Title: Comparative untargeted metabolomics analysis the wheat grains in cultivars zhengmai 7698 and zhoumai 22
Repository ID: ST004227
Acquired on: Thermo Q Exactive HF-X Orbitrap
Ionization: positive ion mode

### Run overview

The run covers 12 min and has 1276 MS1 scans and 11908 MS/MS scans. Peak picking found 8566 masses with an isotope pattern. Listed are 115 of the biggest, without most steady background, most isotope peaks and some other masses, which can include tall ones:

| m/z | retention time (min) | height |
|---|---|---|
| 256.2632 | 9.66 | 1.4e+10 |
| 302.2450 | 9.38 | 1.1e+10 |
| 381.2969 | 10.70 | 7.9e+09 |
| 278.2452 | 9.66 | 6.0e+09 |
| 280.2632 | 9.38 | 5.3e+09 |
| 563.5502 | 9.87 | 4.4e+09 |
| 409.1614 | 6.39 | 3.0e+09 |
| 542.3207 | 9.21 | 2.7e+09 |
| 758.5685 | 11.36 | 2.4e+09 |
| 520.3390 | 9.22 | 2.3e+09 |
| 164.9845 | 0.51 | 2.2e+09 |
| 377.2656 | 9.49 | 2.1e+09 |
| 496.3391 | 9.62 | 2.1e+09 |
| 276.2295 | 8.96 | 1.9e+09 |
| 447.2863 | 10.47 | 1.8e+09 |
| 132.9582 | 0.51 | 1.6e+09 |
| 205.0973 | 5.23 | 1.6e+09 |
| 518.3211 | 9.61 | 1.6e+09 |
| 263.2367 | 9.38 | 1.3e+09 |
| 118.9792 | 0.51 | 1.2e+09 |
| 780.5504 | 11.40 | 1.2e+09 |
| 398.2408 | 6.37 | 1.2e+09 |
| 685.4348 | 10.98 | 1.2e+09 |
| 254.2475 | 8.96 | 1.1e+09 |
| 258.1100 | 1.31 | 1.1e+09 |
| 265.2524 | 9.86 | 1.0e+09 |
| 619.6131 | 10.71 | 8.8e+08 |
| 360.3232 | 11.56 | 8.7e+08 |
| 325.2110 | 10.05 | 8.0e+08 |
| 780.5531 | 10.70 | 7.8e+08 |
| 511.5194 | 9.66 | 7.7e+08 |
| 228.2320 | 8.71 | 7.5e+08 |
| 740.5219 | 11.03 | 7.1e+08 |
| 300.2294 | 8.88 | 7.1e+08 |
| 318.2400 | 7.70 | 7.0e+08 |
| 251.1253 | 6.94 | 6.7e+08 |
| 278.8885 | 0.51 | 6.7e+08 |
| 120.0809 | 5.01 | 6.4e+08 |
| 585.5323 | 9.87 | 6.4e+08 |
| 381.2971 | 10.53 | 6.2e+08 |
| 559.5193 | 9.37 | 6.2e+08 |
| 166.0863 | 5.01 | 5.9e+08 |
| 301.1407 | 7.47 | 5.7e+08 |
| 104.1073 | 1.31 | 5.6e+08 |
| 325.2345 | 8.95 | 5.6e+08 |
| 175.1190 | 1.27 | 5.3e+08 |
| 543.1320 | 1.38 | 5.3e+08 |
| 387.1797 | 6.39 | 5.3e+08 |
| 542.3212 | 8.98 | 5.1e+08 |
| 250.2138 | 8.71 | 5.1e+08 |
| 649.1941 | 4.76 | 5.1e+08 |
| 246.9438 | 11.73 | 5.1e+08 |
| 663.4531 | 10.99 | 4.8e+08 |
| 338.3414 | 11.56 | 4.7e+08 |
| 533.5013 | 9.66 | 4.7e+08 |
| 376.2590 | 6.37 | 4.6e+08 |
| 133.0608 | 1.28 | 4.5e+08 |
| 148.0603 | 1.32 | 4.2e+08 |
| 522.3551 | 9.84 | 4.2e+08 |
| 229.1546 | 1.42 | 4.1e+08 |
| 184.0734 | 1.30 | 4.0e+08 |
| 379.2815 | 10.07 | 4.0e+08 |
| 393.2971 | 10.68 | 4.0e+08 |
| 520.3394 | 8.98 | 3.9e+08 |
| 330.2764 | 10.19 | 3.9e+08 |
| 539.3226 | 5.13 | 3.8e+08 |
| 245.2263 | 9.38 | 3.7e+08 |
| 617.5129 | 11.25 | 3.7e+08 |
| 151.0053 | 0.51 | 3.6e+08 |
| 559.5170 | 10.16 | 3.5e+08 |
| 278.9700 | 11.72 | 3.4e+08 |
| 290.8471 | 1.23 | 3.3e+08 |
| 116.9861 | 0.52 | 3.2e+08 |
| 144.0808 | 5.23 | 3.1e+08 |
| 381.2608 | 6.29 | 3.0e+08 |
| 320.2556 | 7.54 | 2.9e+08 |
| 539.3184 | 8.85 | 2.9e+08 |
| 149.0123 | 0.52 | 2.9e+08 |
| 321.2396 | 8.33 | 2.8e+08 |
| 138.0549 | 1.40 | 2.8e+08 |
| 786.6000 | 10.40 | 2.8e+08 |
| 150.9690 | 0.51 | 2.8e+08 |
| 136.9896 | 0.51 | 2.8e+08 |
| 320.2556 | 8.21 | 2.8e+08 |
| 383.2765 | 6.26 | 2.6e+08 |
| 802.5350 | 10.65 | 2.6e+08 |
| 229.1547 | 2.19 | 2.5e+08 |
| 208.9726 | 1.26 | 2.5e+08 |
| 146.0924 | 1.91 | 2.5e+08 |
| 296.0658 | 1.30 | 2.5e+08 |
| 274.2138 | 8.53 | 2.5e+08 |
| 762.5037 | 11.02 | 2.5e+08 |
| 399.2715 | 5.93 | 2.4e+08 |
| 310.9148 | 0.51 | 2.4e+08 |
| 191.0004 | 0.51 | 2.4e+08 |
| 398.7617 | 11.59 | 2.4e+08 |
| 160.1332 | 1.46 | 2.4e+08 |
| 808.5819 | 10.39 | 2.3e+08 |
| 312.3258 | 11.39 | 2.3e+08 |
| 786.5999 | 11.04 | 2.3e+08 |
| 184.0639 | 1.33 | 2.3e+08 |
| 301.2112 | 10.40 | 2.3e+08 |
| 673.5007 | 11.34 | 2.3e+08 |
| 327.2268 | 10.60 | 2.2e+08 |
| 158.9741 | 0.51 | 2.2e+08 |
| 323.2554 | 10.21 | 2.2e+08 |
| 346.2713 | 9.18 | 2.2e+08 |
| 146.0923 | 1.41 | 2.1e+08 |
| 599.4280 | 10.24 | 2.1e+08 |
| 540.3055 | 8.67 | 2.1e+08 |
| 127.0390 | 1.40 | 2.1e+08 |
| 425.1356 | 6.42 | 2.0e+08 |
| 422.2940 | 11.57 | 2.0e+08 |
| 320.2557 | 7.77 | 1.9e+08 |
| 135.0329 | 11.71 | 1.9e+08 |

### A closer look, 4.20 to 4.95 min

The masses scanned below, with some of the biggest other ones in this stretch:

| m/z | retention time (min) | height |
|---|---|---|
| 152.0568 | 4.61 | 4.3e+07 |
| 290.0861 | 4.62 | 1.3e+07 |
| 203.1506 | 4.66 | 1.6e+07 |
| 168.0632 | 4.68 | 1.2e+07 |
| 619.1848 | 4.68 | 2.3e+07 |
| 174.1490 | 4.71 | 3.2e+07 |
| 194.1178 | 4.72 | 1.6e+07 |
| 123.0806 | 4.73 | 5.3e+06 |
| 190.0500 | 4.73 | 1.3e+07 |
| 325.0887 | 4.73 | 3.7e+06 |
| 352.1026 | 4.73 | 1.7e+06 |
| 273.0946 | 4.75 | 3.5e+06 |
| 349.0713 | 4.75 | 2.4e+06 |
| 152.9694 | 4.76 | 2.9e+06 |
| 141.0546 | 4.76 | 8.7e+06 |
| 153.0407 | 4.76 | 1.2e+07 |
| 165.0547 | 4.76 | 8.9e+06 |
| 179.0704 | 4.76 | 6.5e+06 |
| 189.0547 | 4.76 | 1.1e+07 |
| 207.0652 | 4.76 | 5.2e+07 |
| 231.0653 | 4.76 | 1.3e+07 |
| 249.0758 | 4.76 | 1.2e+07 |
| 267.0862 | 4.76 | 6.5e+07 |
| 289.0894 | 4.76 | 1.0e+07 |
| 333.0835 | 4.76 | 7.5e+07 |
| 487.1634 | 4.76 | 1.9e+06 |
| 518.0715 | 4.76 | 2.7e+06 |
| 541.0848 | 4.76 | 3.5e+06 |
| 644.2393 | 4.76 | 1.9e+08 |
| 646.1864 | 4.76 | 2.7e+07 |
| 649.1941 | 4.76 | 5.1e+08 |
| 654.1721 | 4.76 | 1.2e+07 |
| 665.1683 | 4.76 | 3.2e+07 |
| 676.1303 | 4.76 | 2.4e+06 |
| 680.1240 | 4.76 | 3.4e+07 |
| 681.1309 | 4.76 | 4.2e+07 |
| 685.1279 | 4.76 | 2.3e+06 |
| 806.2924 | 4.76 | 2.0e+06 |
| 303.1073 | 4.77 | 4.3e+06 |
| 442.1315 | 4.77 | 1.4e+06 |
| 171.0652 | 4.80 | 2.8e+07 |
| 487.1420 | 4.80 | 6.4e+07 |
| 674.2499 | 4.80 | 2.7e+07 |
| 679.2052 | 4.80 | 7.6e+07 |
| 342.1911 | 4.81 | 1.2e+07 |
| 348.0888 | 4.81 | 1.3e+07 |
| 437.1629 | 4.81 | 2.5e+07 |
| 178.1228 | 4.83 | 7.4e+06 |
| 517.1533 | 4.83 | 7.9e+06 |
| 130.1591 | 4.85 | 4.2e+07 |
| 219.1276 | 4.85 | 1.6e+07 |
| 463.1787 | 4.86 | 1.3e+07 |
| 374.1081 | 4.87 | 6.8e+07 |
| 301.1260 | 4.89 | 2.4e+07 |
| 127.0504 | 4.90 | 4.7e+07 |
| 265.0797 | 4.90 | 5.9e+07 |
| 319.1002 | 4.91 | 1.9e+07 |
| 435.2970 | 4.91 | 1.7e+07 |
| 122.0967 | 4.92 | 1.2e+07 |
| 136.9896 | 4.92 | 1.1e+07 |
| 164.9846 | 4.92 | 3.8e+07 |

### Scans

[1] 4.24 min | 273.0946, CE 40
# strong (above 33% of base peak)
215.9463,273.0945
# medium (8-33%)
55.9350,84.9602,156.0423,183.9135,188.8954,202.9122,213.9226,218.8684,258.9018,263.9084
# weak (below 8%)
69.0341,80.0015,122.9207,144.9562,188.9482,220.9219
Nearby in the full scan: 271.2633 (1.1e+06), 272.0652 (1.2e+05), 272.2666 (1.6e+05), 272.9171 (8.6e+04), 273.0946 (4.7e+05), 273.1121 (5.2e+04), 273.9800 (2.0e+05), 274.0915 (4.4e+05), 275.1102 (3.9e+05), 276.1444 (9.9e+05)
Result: Likely inorganic or metal-containing ion. A better scan would help confirm this.

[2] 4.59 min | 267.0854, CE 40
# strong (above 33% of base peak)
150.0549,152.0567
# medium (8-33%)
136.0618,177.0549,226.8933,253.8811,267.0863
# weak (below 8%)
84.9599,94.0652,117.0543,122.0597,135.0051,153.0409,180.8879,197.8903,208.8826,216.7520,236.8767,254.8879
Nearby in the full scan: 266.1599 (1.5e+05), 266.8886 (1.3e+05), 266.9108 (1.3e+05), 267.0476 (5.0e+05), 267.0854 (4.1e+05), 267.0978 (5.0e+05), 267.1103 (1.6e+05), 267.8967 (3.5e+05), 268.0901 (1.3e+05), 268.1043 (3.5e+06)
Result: The ion is C13H15O6+. A better scan would help confirm this. Some main peaks are unassigned, so the spectrum may be mixed. The spectrum may be mixed.

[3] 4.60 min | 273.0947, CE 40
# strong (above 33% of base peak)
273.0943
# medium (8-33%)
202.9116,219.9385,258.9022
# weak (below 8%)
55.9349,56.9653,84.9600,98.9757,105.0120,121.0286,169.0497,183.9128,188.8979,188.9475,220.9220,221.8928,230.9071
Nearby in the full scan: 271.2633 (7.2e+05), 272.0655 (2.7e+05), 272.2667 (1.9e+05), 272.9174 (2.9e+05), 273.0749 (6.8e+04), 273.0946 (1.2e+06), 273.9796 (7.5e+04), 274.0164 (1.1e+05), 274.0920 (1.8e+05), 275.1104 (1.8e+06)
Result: Likely inorganic or metal-containing ion. A better scan would help confirm this.

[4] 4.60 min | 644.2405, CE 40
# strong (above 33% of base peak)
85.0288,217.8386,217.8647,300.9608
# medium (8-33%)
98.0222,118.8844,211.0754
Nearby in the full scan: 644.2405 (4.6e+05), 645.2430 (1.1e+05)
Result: Ion formula probably C25H42NO18+. A better scan would help confirm this. Some main peaks are unassigned, so the spectrum may be mixed.

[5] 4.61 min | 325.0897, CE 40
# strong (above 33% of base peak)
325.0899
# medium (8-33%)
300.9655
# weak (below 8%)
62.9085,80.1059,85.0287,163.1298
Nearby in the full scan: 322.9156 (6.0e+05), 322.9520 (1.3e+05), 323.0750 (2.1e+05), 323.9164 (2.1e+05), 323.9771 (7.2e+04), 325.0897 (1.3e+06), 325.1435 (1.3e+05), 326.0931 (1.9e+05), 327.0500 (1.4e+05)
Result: Ion formula probably C13H18NaO8+. A better scan would help confirm this.

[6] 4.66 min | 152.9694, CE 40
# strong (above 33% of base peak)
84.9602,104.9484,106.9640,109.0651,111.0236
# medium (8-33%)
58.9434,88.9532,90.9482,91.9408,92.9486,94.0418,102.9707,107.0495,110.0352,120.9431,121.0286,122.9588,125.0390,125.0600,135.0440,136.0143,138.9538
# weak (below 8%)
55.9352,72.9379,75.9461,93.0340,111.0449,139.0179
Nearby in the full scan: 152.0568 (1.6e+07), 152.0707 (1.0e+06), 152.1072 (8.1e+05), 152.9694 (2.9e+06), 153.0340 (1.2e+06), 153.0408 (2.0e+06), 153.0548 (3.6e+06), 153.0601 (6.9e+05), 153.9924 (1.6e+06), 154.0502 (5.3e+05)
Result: Likely inorganic or metal-containing ion. The spectrum may be mixed.

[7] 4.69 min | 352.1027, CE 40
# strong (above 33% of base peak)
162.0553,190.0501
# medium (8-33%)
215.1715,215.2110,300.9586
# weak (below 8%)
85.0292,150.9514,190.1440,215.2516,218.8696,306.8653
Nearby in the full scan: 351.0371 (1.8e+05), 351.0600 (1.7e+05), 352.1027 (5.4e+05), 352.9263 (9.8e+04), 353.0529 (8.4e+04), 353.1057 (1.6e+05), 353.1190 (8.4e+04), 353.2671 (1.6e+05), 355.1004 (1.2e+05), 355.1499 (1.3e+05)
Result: Candidate ion formulas, none certain: C16H18NO8+, score 0.81. If C16H18NO8+: assigned product ions: 190.0501 C10H8NO3+, 162.0553 C9H8NO2+, 85.0292 C4H5O2+. Precursor loses C6H10O5 to 190.0501.

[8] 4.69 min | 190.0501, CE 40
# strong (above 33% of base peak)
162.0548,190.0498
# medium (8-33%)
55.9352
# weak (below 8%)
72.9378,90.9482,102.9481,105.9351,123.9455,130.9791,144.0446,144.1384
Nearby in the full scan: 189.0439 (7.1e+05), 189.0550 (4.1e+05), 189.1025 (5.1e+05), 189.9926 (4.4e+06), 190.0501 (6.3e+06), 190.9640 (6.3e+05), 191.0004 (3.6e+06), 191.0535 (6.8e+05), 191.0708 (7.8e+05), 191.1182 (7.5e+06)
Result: The ion is C10H8NO3+. A better scan would help confirm this. The spectrum may be mixed.
Fragment ions:
  m/z 162.0548 C9H8NO2+ loss of CO
  m/z 190.0498 C10H8NO3+ (precursor)
Chance of each structure for C10H7NO3 [M+H]+:
  Kynurenic acid, O=C(O)c1cc(=O)c2ccccc2[nH]1 (0.23)
  8-hydroxy-2-quinolinecarboxylic acid, O=C(O)c1ccc2cccc(O)c2n1 (0.07)
  (4-oxo-1H-quinolin-2-yl) formate, O=COc1cc(=O)c2ccccc2[nH]1 (0.03)
  not listed (0.67)

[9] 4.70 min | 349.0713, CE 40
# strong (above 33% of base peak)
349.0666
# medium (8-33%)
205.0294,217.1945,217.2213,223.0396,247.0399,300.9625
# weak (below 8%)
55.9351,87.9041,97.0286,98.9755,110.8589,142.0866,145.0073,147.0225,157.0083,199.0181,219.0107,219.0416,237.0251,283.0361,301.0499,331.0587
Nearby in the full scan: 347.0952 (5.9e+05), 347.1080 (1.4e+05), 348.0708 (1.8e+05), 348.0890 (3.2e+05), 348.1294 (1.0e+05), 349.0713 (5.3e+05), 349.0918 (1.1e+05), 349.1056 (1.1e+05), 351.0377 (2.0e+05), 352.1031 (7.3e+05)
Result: Fragments with one fitting formula: 142.0866 C7H12NO2+, 97.0286 C5H5O2+.

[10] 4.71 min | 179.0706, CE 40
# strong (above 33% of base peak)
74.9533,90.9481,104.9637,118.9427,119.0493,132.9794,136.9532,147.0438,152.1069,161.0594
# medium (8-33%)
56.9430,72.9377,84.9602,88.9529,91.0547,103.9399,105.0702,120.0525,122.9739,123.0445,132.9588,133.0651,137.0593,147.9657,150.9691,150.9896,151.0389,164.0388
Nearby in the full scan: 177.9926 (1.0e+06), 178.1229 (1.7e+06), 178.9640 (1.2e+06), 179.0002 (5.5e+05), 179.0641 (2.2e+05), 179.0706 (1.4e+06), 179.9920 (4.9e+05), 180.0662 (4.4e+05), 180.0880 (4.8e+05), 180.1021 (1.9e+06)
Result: Precursor loses H2O to 161.0594, CH4O to 147.0438, C2H4O2 to 119.0493. Fragments with one fitting formula: 123.0445 C7H7O2+, 105.0702 C8H9+, 91.0547 C7H7+. Possible markers: 91.0547 (benzyl or tropylium). The spectrum may be mixed.

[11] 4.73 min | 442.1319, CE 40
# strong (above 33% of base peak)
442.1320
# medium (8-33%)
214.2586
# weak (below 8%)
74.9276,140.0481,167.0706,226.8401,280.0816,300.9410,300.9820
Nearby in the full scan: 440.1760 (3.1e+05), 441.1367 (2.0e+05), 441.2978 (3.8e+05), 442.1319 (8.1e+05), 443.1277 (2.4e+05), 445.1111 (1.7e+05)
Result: The ion is C17H25NNaO11+. This ion alone may not settle the call.

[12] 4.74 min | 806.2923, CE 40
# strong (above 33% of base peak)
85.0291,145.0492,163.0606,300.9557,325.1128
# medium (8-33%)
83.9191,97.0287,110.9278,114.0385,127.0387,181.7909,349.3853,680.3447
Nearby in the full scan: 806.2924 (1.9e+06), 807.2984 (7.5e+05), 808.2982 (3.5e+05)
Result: Ion formula probably C31H52NO23+.
Fragment ions:
  m/z 85.0291 C4H5O2+
  m/z 97.0287 C5H5O2+
  m/z 127.0387 C6H7O3+
  m/z 145.0492 C6H9O4+
  m/z 163.0606 C6H11O5+
  m/z 325.1128 C12H21O10+

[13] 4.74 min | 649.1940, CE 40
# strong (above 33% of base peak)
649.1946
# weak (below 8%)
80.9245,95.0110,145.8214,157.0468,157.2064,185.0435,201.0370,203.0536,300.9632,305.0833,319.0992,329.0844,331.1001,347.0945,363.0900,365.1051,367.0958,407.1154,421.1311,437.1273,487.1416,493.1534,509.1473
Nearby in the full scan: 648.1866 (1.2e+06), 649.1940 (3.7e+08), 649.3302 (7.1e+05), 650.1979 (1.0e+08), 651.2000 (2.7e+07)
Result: Comes out with scan 4, and the two masses fit one molecule, C25H38O18, as [M+NH4]+ there and [M+Na]+ here. [M+Na]+ of C25H38O18; a weak lead is COc1cc(OC2OC(COC3OC(COC4OC(CO)C(O)C(O)C4O)C(O)C(O)C3O)C(O)C(O)C2O)ccc1O or something close to it.
Fragment ions:
  m/z 95.0110 C3H4NaO2+
  m/z 157.0468 C5H10NaO4+
  m/z 185.0435 C6H10NaO5+
  m/z 201.0370 C6H10NaO6+
  m/z 203.0536 C6H12NaO6+
  m/z 329.0844 C12H18NaO9+
  m/z 331.1001 C12H20NaO9+
  m/z 347.0945 C12H20NaO10+
  m/z 363.0900 C12H20NaO11+
  m/z 365.1051 C12H22NaO11+
  m/z 407.1154 C14H24NaO12+
  m/z 421.1311 C15H26NaO12+
  m/z 437.1273 C15H26NaO13+
  m/z 487.1416 C19H28NaO13+
  m/z 493.1534 C18H30NaO14+
  m/z 509.1473 C18H30NaO15+
  m/z 649.1946 C25H38NaO18+ (precursor)

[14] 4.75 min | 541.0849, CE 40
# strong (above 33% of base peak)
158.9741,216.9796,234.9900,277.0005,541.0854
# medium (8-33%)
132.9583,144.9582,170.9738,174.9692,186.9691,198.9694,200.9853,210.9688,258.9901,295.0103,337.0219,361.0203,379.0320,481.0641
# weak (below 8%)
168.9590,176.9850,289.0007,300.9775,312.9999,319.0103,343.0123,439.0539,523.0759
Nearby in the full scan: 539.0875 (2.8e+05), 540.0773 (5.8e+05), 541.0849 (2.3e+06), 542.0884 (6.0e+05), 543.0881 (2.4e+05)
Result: Candidate ion formulas, none certain: C17H28NaO14P2+, score 0.24. Precursor loses C2H4O2 to 481.0641, C6H10O5 to 379.0320, C12H20O10 to 216.9796.

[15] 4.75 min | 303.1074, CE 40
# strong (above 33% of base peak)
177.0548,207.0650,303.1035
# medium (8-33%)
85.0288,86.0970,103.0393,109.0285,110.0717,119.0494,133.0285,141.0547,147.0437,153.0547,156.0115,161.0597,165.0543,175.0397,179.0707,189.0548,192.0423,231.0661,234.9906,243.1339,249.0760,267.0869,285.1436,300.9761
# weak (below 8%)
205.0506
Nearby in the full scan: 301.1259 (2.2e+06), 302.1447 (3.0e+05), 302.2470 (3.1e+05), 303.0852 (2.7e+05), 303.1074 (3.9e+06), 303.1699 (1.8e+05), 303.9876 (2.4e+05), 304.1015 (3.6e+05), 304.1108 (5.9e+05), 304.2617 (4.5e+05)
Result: Precursor loses 2 H2O to 267.0869, 3 H2O to 249.0760, C6H10O5 to 141.0547. Fragments with one fitting formula: 110.0717 C5H8N3+, 103.0393 C4H7O3+, 86.0970 C5H12N+, 85.0288 C4H5O2+. Possible markers: 110.0717 (histidine immonium).

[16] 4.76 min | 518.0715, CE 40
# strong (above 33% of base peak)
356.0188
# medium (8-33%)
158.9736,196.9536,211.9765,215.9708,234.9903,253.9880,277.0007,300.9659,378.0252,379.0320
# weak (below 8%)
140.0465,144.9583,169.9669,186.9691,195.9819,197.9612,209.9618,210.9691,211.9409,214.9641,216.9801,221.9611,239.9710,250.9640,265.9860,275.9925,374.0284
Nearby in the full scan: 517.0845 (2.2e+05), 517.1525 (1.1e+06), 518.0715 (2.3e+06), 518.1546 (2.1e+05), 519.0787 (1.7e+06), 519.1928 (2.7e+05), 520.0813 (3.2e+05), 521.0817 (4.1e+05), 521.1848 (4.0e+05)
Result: Likely inorganic or metal-containing ion.

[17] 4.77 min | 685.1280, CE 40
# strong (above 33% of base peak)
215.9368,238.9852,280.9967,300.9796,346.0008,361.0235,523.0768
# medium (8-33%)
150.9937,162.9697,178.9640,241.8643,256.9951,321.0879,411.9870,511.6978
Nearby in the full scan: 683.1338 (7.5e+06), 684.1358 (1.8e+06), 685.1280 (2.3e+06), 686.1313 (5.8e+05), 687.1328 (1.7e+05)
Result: Precursor loses C6H10O5 to 523.0768, C12H20O10 to 361.0235.

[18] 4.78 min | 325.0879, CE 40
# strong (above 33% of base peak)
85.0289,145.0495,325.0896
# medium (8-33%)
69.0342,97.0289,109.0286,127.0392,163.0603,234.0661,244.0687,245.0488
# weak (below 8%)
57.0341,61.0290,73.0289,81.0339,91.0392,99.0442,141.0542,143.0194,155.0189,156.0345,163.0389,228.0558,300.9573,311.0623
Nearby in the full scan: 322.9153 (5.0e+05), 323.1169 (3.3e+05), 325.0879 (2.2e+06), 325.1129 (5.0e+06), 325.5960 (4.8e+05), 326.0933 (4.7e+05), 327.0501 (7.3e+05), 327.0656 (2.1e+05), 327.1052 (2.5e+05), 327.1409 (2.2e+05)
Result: Ion formula probably C13H18NaO8+. A better scan would help confirm this. The spectrum may be mixed.
Fragment ions:
  m/z 57.0341 C3H5O+
  m/z 61.0290 C2H5O2+
  m/z 69.0342 C4H5O+
  m/z 73.0289 C3H5O2+
  m/z 81.0339 C5H5O+
  m/z 85.0289 C4H5O2+
  m/z 91.0392 C3H7O3+
  m/z 97.0289 C5H5O2+
  m/z 99.0442 C5H7O2+
  m/z 109.0286 C6H5O2+
  m/z 127.0392 C6H7O3+
  m/z 141.0542 C7H9O3+
  m/z 145.0495 C6H9O4+
  m/z 163.0389 C9H7O3+
  m/z 163.0603 C6H11O5+
  m/z 325.0896 C13H18NaO8+ (precursor)

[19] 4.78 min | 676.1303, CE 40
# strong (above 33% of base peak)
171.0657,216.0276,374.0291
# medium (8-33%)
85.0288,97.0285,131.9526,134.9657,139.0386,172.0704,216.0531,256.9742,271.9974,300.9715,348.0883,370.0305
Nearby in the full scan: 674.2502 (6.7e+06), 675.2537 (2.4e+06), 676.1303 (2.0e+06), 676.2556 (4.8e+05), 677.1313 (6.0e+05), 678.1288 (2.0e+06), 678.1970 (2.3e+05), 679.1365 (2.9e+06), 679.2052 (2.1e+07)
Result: Fragments with one fitting formula: 97.0285 C5H5O2+, 85.0288 C4H5O2+.

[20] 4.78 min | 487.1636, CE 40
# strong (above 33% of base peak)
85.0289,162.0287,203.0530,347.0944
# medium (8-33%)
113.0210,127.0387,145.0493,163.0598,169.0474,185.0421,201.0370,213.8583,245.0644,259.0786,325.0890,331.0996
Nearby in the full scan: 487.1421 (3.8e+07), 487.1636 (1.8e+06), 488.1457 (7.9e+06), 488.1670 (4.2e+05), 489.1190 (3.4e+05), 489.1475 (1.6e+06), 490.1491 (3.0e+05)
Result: Fragments with one fitting formula: 85.0289 C4H5O2+. The spectrum may be mixed.

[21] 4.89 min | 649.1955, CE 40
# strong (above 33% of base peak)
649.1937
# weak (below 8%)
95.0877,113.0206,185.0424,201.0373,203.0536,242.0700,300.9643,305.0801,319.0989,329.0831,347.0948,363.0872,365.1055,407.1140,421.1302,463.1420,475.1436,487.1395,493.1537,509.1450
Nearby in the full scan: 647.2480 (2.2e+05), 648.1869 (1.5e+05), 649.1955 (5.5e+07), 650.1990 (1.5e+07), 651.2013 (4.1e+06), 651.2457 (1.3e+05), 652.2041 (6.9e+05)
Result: This mass peaks at the same time as that of scan 4, and together they fit one molecule, C25H38O18, as [M+NH4]+ there and [M+Na]+ here. [M+Na]+ of C25H38O18; a weak lead is COc1cc(OC2OC(COC3OC(COC4OC(CO)C(O)C(O)C4O)C(O)C(O)C3O)C(O)C(O)C2O)ccc1O or something close to it.
Fragment ions:
  m/z 113.0206 C3H6NaO3+
  m/z 185.0424 C6H10NaO5+
  m/z 201.0373 C6H10NaO6+
  m/z 203.0536 C6H12NaO6+
  m/z 319.0989 C20H15O4+
  m/z 329.0831 C21H13O4+
  m/z 347.0948 C12H20NaO10+
  m/z 365.1055 C12H22NaO11+
  m/z 463.1420 C17H28NaO13+
  m/z 493.1537 C18H30NaO14+
  m/z 649.1937 C25H38NaO18+ (precursor)

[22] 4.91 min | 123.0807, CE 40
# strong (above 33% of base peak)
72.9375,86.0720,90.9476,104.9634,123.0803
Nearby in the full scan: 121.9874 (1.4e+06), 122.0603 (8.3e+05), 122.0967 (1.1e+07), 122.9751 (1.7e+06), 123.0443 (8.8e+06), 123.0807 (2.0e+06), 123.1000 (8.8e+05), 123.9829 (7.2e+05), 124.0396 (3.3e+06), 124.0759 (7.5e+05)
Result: Ion formula probably C8H11O+. Some main peaks are unassigned, so the spectrum may be mixed. The spectrum may be mixed.

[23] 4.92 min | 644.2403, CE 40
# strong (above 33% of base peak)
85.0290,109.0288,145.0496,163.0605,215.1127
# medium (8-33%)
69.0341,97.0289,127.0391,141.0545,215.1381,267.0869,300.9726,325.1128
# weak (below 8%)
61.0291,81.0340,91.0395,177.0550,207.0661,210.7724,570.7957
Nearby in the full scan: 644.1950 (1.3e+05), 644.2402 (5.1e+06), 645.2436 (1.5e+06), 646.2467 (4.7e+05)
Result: Comes out with scan 13, and together they fit one molecule, C25H38O18, as [M+Na]+ there and [M+NH4]+ here. So this ion is probably C25H42NO18+.
Fragment ions:
  m/z 61.0291 C2H5O2+
  m/z 69.0341 C4H5O+
  m/z 81.0340 C5H5O+
  m/z 85.0290 C4H5O2+
  m/z 91.0395 C3H7O3+
  m/z 97.0289 C5H5O2+
  m/z 109.0288 C6H5O2+
  m/z 127.0391 C6H7O3+
  m/z 141.0545 C7H9O3+
  m/z 145.0496 C6H9O4+
  m/z 163.0605 C6H11O5+
  m/z 177.0550 C10H9O3+
  m/z 207.0661 C11H11O4+
  m/z 267.0869 C13H15O6+
  m/z 325.1128 C12H21O10+
Chance of each structure for C25H38O18 [M+NH4]+:
  COc1cc(O)ccc1OC1OC(COC2OC(COC3OC(CO)C(O)C(O)C3O)C(O)C(O)C2O)C(O)C(O)C1O (0.07)
  COc1cc(OC2OC(COC3OC(COC4OC(CO)C(O)C(O)C4O)C(O)C(O)C3O)C(O)C(O)C2O)ccc1O (0.07)
  COc1ccc(OC2OC(COC3OC(COC4OC(CO)C(O)C(O)C4O)C(O)C(O)C3O)C(O)C(O)C2O)cc1O (0.06)
  not listed (0.80)

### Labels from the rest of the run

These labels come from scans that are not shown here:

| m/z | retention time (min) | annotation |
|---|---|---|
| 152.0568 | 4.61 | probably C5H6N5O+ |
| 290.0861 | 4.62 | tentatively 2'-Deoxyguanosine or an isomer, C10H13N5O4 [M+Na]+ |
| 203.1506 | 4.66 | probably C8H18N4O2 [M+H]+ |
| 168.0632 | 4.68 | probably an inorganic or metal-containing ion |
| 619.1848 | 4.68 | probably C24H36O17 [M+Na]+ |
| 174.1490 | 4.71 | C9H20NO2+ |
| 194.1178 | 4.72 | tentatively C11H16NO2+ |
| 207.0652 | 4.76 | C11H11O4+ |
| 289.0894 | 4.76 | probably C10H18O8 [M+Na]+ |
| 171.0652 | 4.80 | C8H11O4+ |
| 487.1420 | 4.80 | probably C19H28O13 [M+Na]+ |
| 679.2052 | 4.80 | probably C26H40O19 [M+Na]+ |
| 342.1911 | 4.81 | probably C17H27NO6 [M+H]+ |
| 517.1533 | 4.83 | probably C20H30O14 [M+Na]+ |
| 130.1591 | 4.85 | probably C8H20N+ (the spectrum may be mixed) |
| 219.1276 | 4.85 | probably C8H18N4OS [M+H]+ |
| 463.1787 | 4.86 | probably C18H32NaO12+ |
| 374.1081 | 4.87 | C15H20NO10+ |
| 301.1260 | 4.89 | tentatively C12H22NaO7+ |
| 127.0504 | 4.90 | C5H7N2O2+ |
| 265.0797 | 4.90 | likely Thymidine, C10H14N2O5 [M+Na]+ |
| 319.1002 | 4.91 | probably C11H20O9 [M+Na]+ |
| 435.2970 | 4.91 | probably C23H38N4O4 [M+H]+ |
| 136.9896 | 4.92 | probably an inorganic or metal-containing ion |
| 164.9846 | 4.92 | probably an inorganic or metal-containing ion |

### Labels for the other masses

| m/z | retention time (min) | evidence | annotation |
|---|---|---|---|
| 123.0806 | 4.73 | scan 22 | tentatively C8H11O+ (the spectrum may be mixed) |
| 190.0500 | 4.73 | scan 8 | probably C10H8NO3+ (the spectrum may be mixed) |
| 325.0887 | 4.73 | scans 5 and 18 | tentatively C13H18NaO8+ |
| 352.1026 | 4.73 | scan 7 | unlabelled |
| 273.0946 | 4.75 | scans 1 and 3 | probably an inorganic or metal-containing ion |
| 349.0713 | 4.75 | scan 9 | unlabelled |
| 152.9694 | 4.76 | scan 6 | probably an inorganic or metal-containing ion |
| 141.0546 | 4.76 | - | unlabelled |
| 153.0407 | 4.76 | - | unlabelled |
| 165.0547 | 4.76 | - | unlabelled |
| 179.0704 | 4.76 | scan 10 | unlabelled |
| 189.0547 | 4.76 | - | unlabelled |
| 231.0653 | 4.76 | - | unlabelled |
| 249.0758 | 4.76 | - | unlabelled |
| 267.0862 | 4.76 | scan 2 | probably C13H15O6+ (the spectrum may be mixed) |
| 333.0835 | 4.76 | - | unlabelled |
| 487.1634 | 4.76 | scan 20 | unlabelled |
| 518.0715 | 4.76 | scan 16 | probably an inorganic or metal-containing ion |
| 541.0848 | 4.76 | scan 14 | unlabelled |
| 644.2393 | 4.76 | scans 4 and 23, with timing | probably [M+NH4]+ of the molecule that gives 649.1941 (C25H38O18) |
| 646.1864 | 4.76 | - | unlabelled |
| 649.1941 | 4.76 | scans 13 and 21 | tentatively COc1cc(OC2OC(COC3OC(COC4OC(CO)C(O)C(O)C4O)C(O)C(O)C3O)C(O)C(O)C2O)ccc1O or an isomer, C25H38O18 [M+Na]+ |
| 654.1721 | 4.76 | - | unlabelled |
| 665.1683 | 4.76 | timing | probably [M+K]+ of the molecule that gives 649.1941 (C25H38O18) |
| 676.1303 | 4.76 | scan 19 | unlabelled |
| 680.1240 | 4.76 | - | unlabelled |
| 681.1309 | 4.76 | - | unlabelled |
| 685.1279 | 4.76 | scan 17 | unlabelled |
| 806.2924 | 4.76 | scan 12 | tentatively C31H52NO23+ |
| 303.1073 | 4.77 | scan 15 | unlabelled |
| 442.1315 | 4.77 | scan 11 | probably C17H25NNaO11+ |
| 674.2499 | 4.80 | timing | probably [M+NH4]+ of the molecule that gives 679.2052 (C26H40O19) |
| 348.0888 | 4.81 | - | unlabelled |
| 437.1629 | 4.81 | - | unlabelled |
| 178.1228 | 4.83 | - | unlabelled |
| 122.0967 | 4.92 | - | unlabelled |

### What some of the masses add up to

- At 4.76 min, 3 masses probably come from one molecule, tentatively COc1cc(OC2OC(COC3OC(COC4OC(CO)C(O)C(O)C4O)C(O)C(O)C3O)C(O)C(O)C2O)ccc1O or an isomer (C25H38O18): 649.1941 [M+Na]+, 644.2393 [M+NH4]+ and 665.1683 [M+K]+.
- At 4.80 min, 2 masses probably come from one molecule, C26H40O19: 679.2052 [M+Na]+ and 674.2499 [M+NH4]+.